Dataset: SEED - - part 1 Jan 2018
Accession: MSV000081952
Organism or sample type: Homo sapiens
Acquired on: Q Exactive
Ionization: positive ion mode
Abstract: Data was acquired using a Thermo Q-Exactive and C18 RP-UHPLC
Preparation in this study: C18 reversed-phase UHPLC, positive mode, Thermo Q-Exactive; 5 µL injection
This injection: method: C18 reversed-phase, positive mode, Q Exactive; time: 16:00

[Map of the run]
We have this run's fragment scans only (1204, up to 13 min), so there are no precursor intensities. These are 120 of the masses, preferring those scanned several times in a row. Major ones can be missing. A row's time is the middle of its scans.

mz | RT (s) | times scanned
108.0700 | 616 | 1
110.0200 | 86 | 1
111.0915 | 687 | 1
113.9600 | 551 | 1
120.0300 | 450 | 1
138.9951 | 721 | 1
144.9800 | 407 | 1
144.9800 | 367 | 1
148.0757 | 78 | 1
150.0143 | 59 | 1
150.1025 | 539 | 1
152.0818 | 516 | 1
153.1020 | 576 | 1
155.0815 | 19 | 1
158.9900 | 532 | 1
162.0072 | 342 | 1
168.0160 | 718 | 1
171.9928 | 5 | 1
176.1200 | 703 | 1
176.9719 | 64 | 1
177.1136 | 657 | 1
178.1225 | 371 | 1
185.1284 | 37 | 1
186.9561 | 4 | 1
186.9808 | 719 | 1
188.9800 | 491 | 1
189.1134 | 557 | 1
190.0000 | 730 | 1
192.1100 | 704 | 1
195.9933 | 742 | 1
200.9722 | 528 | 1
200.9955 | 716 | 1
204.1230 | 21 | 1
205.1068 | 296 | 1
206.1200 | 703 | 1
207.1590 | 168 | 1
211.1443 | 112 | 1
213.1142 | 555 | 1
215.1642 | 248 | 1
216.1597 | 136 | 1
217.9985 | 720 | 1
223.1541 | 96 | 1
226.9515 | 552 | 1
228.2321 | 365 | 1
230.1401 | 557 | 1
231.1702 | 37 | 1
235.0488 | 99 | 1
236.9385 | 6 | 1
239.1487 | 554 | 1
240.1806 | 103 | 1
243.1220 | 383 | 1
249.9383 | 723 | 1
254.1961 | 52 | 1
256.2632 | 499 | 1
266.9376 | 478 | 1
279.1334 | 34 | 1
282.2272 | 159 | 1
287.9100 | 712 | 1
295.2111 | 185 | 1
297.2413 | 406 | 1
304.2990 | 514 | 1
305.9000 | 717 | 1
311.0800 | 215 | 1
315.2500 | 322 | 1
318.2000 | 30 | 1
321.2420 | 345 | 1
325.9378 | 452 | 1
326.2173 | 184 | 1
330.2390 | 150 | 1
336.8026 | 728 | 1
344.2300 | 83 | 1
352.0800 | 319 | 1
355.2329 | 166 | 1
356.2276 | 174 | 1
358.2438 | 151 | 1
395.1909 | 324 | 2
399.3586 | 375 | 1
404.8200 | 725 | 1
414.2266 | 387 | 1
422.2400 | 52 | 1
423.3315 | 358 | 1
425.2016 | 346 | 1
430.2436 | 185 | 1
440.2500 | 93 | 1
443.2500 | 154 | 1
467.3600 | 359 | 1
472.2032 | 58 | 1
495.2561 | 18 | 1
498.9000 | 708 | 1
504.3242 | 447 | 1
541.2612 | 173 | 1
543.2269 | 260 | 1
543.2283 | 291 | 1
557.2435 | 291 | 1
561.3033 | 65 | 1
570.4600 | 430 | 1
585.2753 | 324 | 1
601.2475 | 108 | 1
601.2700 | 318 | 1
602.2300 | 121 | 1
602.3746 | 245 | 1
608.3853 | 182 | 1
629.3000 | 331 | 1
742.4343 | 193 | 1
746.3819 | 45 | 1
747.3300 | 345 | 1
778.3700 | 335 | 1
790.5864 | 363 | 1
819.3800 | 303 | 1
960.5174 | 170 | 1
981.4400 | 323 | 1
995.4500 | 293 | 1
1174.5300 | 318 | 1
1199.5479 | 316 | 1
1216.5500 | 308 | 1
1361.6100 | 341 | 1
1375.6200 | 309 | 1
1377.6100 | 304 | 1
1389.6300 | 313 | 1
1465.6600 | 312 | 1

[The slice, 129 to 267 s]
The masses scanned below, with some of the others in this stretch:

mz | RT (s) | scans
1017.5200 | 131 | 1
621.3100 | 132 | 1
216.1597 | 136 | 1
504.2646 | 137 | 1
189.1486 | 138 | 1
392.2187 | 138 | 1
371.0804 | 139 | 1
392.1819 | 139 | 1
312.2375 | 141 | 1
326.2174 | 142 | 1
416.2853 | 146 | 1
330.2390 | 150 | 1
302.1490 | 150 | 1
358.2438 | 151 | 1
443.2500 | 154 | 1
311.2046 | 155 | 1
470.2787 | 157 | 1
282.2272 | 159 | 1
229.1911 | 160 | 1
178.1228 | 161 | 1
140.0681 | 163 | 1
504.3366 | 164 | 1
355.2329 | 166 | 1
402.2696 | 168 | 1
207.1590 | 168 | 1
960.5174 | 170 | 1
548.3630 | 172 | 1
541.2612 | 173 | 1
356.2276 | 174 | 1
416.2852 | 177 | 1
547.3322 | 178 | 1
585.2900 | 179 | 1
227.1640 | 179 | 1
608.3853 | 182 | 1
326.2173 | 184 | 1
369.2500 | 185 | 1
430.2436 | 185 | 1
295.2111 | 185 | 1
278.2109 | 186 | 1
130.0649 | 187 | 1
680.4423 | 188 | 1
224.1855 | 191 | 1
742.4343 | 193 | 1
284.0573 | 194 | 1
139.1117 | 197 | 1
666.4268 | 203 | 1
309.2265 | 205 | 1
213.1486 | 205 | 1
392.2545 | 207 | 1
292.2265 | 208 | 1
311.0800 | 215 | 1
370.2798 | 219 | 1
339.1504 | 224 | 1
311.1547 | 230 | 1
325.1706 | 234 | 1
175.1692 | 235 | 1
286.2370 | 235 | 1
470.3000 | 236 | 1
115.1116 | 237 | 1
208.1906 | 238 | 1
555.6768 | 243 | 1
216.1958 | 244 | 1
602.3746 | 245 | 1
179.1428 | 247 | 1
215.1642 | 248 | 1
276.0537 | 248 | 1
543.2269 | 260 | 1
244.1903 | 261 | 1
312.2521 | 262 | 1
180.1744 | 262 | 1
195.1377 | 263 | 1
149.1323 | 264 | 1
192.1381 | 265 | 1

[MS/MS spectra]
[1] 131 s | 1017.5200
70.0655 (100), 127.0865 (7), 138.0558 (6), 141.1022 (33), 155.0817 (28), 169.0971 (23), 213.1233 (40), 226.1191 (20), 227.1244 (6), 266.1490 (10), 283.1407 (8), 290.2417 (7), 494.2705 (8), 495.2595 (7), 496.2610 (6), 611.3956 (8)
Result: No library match. Formula: undetermined. Low-mass fragments fit 169.0971 C8H13N2O2+, 155.0817 C7H11N2O2+, 141.1022 C7H13N2O+, 127.0865 C6H11N2O+, 70.0655 C4H8N+. Possible markers: 70.0655 (proline immonium).

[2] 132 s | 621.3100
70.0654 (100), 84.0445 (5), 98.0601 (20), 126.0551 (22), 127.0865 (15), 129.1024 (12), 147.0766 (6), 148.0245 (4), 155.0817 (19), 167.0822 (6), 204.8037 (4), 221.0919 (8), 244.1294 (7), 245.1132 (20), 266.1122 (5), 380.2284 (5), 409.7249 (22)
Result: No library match. Formula: undetermined. Low-mass fragments fit 155.0817 C7H11N2O2+, 127.0865 C6H11N2O+, 126.0551 C6H8NO2+, 98.0601 C5H8NO+, 70.0654 C4H8N+. Possible markers: 70.0654 (proline immonium).

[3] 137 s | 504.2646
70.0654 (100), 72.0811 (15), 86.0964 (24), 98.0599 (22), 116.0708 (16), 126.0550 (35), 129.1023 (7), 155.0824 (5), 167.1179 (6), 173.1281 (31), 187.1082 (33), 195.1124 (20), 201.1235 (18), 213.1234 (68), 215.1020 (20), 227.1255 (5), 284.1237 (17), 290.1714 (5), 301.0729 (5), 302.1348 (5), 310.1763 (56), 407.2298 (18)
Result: C21H38N5O9+; most likely C21H37N5O9 as [M+H]+. No structure assigned. A better scan would help confirm this. Confidence 0.81.

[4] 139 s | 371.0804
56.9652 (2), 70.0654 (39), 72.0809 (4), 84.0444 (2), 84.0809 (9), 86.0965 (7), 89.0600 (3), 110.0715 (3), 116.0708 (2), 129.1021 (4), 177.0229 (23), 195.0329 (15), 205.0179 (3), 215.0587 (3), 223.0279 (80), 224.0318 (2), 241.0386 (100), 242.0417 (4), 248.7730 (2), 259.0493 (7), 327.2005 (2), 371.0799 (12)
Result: Reads as metal adduct ion. Confidence 0.79.

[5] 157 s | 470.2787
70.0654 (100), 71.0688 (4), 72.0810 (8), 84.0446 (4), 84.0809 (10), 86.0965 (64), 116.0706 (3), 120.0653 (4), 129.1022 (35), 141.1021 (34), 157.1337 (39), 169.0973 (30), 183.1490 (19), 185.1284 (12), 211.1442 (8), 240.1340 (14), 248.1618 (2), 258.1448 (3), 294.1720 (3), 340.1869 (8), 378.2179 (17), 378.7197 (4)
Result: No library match. Formula: undetermined. Low-mass fragments fit 157.1337 C8H17N2O+, 141.1021 C7H13N2O+, 129.1022 C6H13N2O+, 86.0965 C5H12N+, 70.0654 C4H8N+. Possible markers: 86.0965 (leucine or isoleucine immonium), 70.0654 (proline immonium).

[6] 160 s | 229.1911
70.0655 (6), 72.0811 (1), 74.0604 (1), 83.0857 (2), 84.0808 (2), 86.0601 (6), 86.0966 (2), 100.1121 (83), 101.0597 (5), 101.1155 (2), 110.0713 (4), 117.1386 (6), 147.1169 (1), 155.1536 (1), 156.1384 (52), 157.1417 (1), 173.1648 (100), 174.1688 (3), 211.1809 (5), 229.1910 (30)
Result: [M+H]+ of C12H24N2O2, probably N-[6-(propanoylamino)hexyl]propanamide, CCC(=O)NCCCCCCNC(=O)CC. Confidence 0.74.
Structure candidates for C12H24N2O2 [M+H]+, most likely first:
0.74 N-[6-(propanoylamino)hexyl]propanamide, CCC(=O)NCCCCCCNC(=O)CC
0.26 other

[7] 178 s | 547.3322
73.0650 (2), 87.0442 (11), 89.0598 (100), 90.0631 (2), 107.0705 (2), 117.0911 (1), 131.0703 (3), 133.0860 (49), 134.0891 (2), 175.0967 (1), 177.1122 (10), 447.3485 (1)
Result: [M+H]+ of C24H50O13, probably dodecaethylene glycol, OCCOCCOCCOCCOCCOCCOCCOCCOCCOCCOCCOCCO. Confidence 0.84.
Structure candidates for C24H50O13 [M+H]+, most likely first:
0.84 dodecaethylene glycol, OCCOCCOCCOCCOCCOCCOCCOCCOCCOCCOCCOCCO
0.16 other

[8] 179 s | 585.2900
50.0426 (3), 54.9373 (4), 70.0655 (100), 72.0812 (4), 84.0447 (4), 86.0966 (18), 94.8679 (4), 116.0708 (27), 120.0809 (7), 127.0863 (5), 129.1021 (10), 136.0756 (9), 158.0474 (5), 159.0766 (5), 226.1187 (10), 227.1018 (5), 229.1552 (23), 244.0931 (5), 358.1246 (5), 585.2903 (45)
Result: Comes out with scan 7, and the two masses fit one molecule, C24H50O13, as [M+H]+ there and [M+K]+ here. Going by this scan only: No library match. Formula: undetermined. Low-mass fragments fit 136.0756 C8H10NO+, 129.1021 C6H13N2O+, 116.0708 C5H10NO2+, 86.0966 C5H12N+, 70.0655 C4H8N+. Possible markers: 86.0966 (leucine or isoleucine immonium), 70.0655 (proline immonium).

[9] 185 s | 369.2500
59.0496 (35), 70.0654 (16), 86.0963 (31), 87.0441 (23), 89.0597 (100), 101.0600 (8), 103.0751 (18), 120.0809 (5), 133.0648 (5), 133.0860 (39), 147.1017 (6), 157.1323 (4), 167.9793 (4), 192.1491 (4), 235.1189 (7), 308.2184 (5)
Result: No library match. Ranked ion formulas (unconfirmed): C18H33N4O4+, score 0.17. Low-mass fragments fit 133.0860 C6H13O3+, 89.0597 C4H9O2+, 87.0441 C4H7O2+, 86.0963 C5H12N+, 59.0496 C3H7O+. Possible markers: 133.0860 (polyethylene glycol unit), 89.0597 (polyethylene glycol unit), 86.0963 (leucine or isoleucine immonium).

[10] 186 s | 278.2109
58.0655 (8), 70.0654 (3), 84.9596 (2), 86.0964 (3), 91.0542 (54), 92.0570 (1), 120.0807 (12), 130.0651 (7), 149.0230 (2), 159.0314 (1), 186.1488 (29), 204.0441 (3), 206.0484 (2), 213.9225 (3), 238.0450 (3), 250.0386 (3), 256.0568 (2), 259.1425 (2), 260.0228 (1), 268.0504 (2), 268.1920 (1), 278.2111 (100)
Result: C17H28NO2+; most likely C17H28NO2 as [M]+. No structure assigned. Confidence 0.87.
Structure candidates for C17H28NO2 [M]+, most likely first:
0.24 C[N+](C)(CCCCCCCC(=O)O)Cc1ccccc1 (in silico)
0.76 other

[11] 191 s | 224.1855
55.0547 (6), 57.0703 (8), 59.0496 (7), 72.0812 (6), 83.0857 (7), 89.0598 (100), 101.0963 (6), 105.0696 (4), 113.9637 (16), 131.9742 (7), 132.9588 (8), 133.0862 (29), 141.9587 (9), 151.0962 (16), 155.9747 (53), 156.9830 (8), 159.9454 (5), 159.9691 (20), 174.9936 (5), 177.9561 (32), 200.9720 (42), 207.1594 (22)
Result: Best structure, with high confidence: Triethylene glycol monobutyl ether, CCCCOCCOCCOCCO (C10H22O4, [M+NH4]+). Some main peaks are unassigned, so the spectrum may be mixed.

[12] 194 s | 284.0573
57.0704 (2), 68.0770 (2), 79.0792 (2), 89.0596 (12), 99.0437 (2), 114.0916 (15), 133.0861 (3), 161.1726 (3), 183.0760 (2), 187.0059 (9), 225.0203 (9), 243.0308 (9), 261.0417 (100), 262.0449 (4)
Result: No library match. Formula: undetermined. Low-mass fragments fit 114.0916 C6H12NO+, 89.0596 C4H9O2+.

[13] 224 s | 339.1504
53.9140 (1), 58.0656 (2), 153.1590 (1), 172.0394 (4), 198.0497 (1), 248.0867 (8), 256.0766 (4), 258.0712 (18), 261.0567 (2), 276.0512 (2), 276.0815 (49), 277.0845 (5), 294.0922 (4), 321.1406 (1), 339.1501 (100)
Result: Tentatively CN(C)CCCC1(c2ccc(F)cc2)OC(=O)c2cc(C#N)ccc21 (C20H19FN2O2, [M+H]+). Confidence 0.53.
Structure candidates for C20H19FN2O2 [M+H]+, most likely first:
0.53 CN(C)CCCC1(c2ccc(F)cc2)OC(=O)c2cc(C#N)ccc21
0.47 other

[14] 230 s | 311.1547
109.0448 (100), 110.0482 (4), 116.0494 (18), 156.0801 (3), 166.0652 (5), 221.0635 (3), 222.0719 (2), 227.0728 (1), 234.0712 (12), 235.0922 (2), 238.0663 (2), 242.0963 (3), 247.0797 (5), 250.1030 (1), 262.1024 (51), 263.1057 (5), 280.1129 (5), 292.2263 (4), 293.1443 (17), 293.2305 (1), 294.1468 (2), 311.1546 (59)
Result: Formula C19H19FN2O, ion [M+H]+. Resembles N-desmethyl-citalopram (CNCCCC1(c2ccc(F)cc2)OCc2cc(C#N)ccc21) but not peak for peak; possibly an isomer.

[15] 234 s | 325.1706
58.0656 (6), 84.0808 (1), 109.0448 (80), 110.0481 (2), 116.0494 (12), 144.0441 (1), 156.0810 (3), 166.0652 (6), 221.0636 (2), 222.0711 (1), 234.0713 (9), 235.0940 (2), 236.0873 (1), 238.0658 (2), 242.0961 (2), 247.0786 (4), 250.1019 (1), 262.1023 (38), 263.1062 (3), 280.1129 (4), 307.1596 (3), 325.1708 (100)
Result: [M+H]+ of Citalopram (C20H21FN2O); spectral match. CN(C)CCCC1(c2ccc(F)cc2)OCc2cc(C#N)ccc21

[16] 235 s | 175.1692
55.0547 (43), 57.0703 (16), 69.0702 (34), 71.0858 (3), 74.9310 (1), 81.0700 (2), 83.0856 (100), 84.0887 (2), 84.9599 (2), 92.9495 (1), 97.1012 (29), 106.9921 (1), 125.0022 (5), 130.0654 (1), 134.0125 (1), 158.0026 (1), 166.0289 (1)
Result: C10H23O2+; most likely C10H22O2 as [M+H]+. No structure assigned. Confidence 0.98.
Structure candidates for C10H22O2 [M+H]+, most likely first:
0.07 1,10-Decanediol, OCCCCCCCCCCO
0.04 3,7-dimethyloctane-1,7-diol, CC(CCO)CCCC(C)(C)O
0.89 other

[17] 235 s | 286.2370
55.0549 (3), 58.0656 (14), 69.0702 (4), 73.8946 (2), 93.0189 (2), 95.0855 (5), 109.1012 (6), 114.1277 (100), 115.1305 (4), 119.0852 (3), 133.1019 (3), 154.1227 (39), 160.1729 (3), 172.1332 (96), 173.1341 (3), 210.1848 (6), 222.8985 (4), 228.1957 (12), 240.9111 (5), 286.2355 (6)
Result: C16H32NO3+; most likely C16H31NO3 as [M+H]+. No structure assigned. Confidence 0.70.

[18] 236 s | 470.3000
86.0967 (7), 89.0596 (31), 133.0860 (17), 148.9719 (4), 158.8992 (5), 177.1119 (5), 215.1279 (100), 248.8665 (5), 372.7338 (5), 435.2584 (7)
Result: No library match. Ranked ion formulas (unconfirmed): C23H46NNaO5P+, score 0.20. Low-mass fragments fit 133.0860 C6H13O3+, 89.0596 C4H9O2+, 86.0967 C5H12N+. Possible markers: 133.0860 (polyethylene glycol unit), 89.0596 (polyethylene glycol unit).

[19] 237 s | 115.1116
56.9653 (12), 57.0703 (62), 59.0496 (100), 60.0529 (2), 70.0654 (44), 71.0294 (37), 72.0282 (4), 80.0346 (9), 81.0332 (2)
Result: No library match. Formula: undetermined. Mass differences fit C4H8 to 59.0496. Low-mass fragments fit 70.0654 C4H8N+, 59.0496 C3H7O+, 57.0703 C4H9+. Possible markers: 70.0654 (proline immonium).

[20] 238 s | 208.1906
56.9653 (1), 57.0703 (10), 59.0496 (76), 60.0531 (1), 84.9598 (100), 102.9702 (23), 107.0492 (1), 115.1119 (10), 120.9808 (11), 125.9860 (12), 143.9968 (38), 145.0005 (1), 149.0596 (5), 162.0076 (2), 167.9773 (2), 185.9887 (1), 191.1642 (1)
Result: C10H26NO3+; most likely C10H22O3 as [M+NH4]+. No structure assigned. Some main peaks are unassigned, so the spectrum may be mixed.

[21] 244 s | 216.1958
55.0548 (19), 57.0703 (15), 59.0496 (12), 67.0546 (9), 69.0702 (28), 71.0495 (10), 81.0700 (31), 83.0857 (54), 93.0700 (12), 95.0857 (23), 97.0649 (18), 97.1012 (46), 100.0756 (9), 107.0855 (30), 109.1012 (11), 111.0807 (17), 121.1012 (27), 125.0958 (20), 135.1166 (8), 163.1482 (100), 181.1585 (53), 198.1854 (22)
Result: The ion is C12H26NO2+. Confidence 1.00.

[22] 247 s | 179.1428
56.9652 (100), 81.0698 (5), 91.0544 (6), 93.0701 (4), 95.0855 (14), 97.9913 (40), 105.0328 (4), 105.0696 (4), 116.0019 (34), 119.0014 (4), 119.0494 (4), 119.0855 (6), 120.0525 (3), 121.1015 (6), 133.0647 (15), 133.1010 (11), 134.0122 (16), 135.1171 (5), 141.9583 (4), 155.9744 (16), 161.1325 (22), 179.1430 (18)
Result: The ion is C12H19O+. May be an in-source fragment. Some main peaks are unassigned, so the spectrum may be mixed.

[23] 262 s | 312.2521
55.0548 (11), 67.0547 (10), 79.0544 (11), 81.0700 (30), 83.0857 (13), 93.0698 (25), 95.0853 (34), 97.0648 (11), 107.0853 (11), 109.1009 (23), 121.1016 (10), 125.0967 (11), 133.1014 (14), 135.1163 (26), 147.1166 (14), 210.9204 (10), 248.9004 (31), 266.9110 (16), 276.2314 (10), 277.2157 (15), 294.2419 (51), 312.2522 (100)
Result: The ion is C18H34NO3+. Confidence 1.00.

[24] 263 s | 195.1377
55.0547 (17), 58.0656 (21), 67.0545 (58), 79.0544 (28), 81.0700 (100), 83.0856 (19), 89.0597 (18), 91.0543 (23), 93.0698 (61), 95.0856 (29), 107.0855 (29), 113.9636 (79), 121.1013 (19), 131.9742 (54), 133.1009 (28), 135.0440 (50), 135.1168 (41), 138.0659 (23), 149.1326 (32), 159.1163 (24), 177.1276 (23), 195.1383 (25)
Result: The ion is C12H19O2+. Confidence 1.00.

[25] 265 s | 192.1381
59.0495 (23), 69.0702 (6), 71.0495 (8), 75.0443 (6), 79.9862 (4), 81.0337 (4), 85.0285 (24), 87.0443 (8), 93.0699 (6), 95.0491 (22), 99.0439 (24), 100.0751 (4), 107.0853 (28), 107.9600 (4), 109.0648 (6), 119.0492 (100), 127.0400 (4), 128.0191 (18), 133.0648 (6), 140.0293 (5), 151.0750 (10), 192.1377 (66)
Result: The ion is C12H18NO+. Confidence 0.99.

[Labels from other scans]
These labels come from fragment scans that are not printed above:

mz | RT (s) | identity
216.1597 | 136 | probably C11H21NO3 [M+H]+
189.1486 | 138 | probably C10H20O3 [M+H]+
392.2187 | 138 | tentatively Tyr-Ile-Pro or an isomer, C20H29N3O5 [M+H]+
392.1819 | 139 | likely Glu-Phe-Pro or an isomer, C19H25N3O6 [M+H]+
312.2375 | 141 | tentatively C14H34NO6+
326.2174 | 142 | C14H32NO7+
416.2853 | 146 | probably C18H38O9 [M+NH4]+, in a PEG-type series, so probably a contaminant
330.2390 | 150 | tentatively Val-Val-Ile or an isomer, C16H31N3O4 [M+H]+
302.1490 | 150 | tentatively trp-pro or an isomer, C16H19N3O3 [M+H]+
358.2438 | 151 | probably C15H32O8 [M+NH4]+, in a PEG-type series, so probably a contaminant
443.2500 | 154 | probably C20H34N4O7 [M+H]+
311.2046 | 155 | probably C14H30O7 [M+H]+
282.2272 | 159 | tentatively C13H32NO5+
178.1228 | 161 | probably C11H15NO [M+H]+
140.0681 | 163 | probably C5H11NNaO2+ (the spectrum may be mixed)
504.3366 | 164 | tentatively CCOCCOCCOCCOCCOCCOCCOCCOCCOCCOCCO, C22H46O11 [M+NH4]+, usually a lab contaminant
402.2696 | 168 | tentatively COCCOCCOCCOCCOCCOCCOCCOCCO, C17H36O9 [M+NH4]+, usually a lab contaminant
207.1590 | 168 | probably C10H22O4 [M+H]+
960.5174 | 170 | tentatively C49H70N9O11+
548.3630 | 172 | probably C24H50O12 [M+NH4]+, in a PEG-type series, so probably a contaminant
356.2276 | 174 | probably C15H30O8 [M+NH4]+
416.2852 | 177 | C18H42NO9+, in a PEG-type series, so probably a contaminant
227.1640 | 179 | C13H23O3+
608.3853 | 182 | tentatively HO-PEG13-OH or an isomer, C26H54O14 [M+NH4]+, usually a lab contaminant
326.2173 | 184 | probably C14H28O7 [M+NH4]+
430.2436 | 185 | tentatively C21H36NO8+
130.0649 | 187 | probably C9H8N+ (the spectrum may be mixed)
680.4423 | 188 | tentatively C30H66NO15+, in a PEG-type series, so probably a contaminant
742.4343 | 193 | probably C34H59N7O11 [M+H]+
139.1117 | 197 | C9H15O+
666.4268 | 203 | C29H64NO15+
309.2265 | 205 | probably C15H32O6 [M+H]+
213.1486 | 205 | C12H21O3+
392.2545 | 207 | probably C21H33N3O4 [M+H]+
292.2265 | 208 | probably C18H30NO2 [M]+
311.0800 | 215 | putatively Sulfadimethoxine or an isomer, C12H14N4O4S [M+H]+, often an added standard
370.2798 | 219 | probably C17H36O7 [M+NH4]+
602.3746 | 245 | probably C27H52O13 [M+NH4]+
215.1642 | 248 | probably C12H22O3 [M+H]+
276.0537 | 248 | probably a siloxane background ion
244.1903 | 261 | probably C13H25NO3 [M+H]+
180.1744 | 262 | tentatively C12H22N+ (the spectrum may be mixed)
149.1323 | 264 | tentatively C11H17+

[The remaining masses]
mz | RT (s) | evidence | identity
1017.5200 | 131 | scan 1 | not assigned
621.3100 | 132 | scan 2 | not assigned
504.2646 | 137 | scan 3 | probably C21H37N5O9 [M+H]+
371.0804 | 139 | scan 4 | probably a metal adduct ion
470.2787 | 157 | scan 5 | not assigned
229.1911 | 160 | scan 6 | likely N-[6-(propanoylamino)hexyl]propanamide, C12H24N2O2 [M+H]+
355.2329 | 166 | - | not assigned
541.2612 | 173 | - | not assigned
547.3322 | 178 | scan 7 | likely dodecaethylene glycol, C24H50O13 [M+H]+, usually a lab contaminant
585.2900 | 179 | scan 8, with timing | probably [M+K]+ of the molecule that gives 547.3322 (likely dodecaethylene glycol), usually a lab contaminant
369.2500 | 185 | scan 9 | not assigned
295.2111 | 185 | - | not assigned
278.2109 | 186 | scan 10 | probably C17H28NO2 [M]+
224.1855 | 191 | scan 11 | likely Triethylene glycol monobutyl ether, C10H22O4 [M+NH4]+ (the spectrum may be mixed), usually a lab contaminant
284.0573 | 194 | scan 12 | not assigned
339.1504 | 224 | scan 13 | tentatively CN(C)CCCC1(c2ccc(F)cc2)OC(=O)c2cc(C#N)ccc21, C20H19FN2O2 [M+H]+
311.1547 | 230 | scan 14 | tentatively N-desmethyl-citalopram or an isomer, C19H19FN2O [M+H]+
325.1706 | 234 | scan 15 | putatively Citalopram, C20H21FN2O [M+H]+
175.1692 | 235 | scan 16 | probably C10H22O2 [M+H]+
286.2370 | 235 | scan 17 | probably C16H31NO3 [M+H]+
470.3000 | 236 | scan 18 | not assigned
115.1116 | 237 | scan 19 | not assigned
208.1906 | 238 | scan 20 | probably C10H22O3 [M+NH4]+ (the spectrum may be mixed)
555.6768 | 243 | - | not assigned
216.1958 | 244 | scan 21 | C12H26NO2+
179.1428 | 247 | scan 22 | probably C12H19O+ (the spectrum may be mixed)
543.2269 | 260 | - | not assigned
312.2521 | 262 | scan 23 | C18H34NO3+
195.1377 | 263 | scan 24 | C12H19O2+
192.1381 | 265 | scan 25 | C12H18NO+

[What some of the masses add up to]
- At 178 s, 2 masses probably come from one molecule, likely dodecaethylene glycol (C24H50O13), usually a lab contaminant: 547.3322 [M+H]+ and 585.2900 [M+K]+.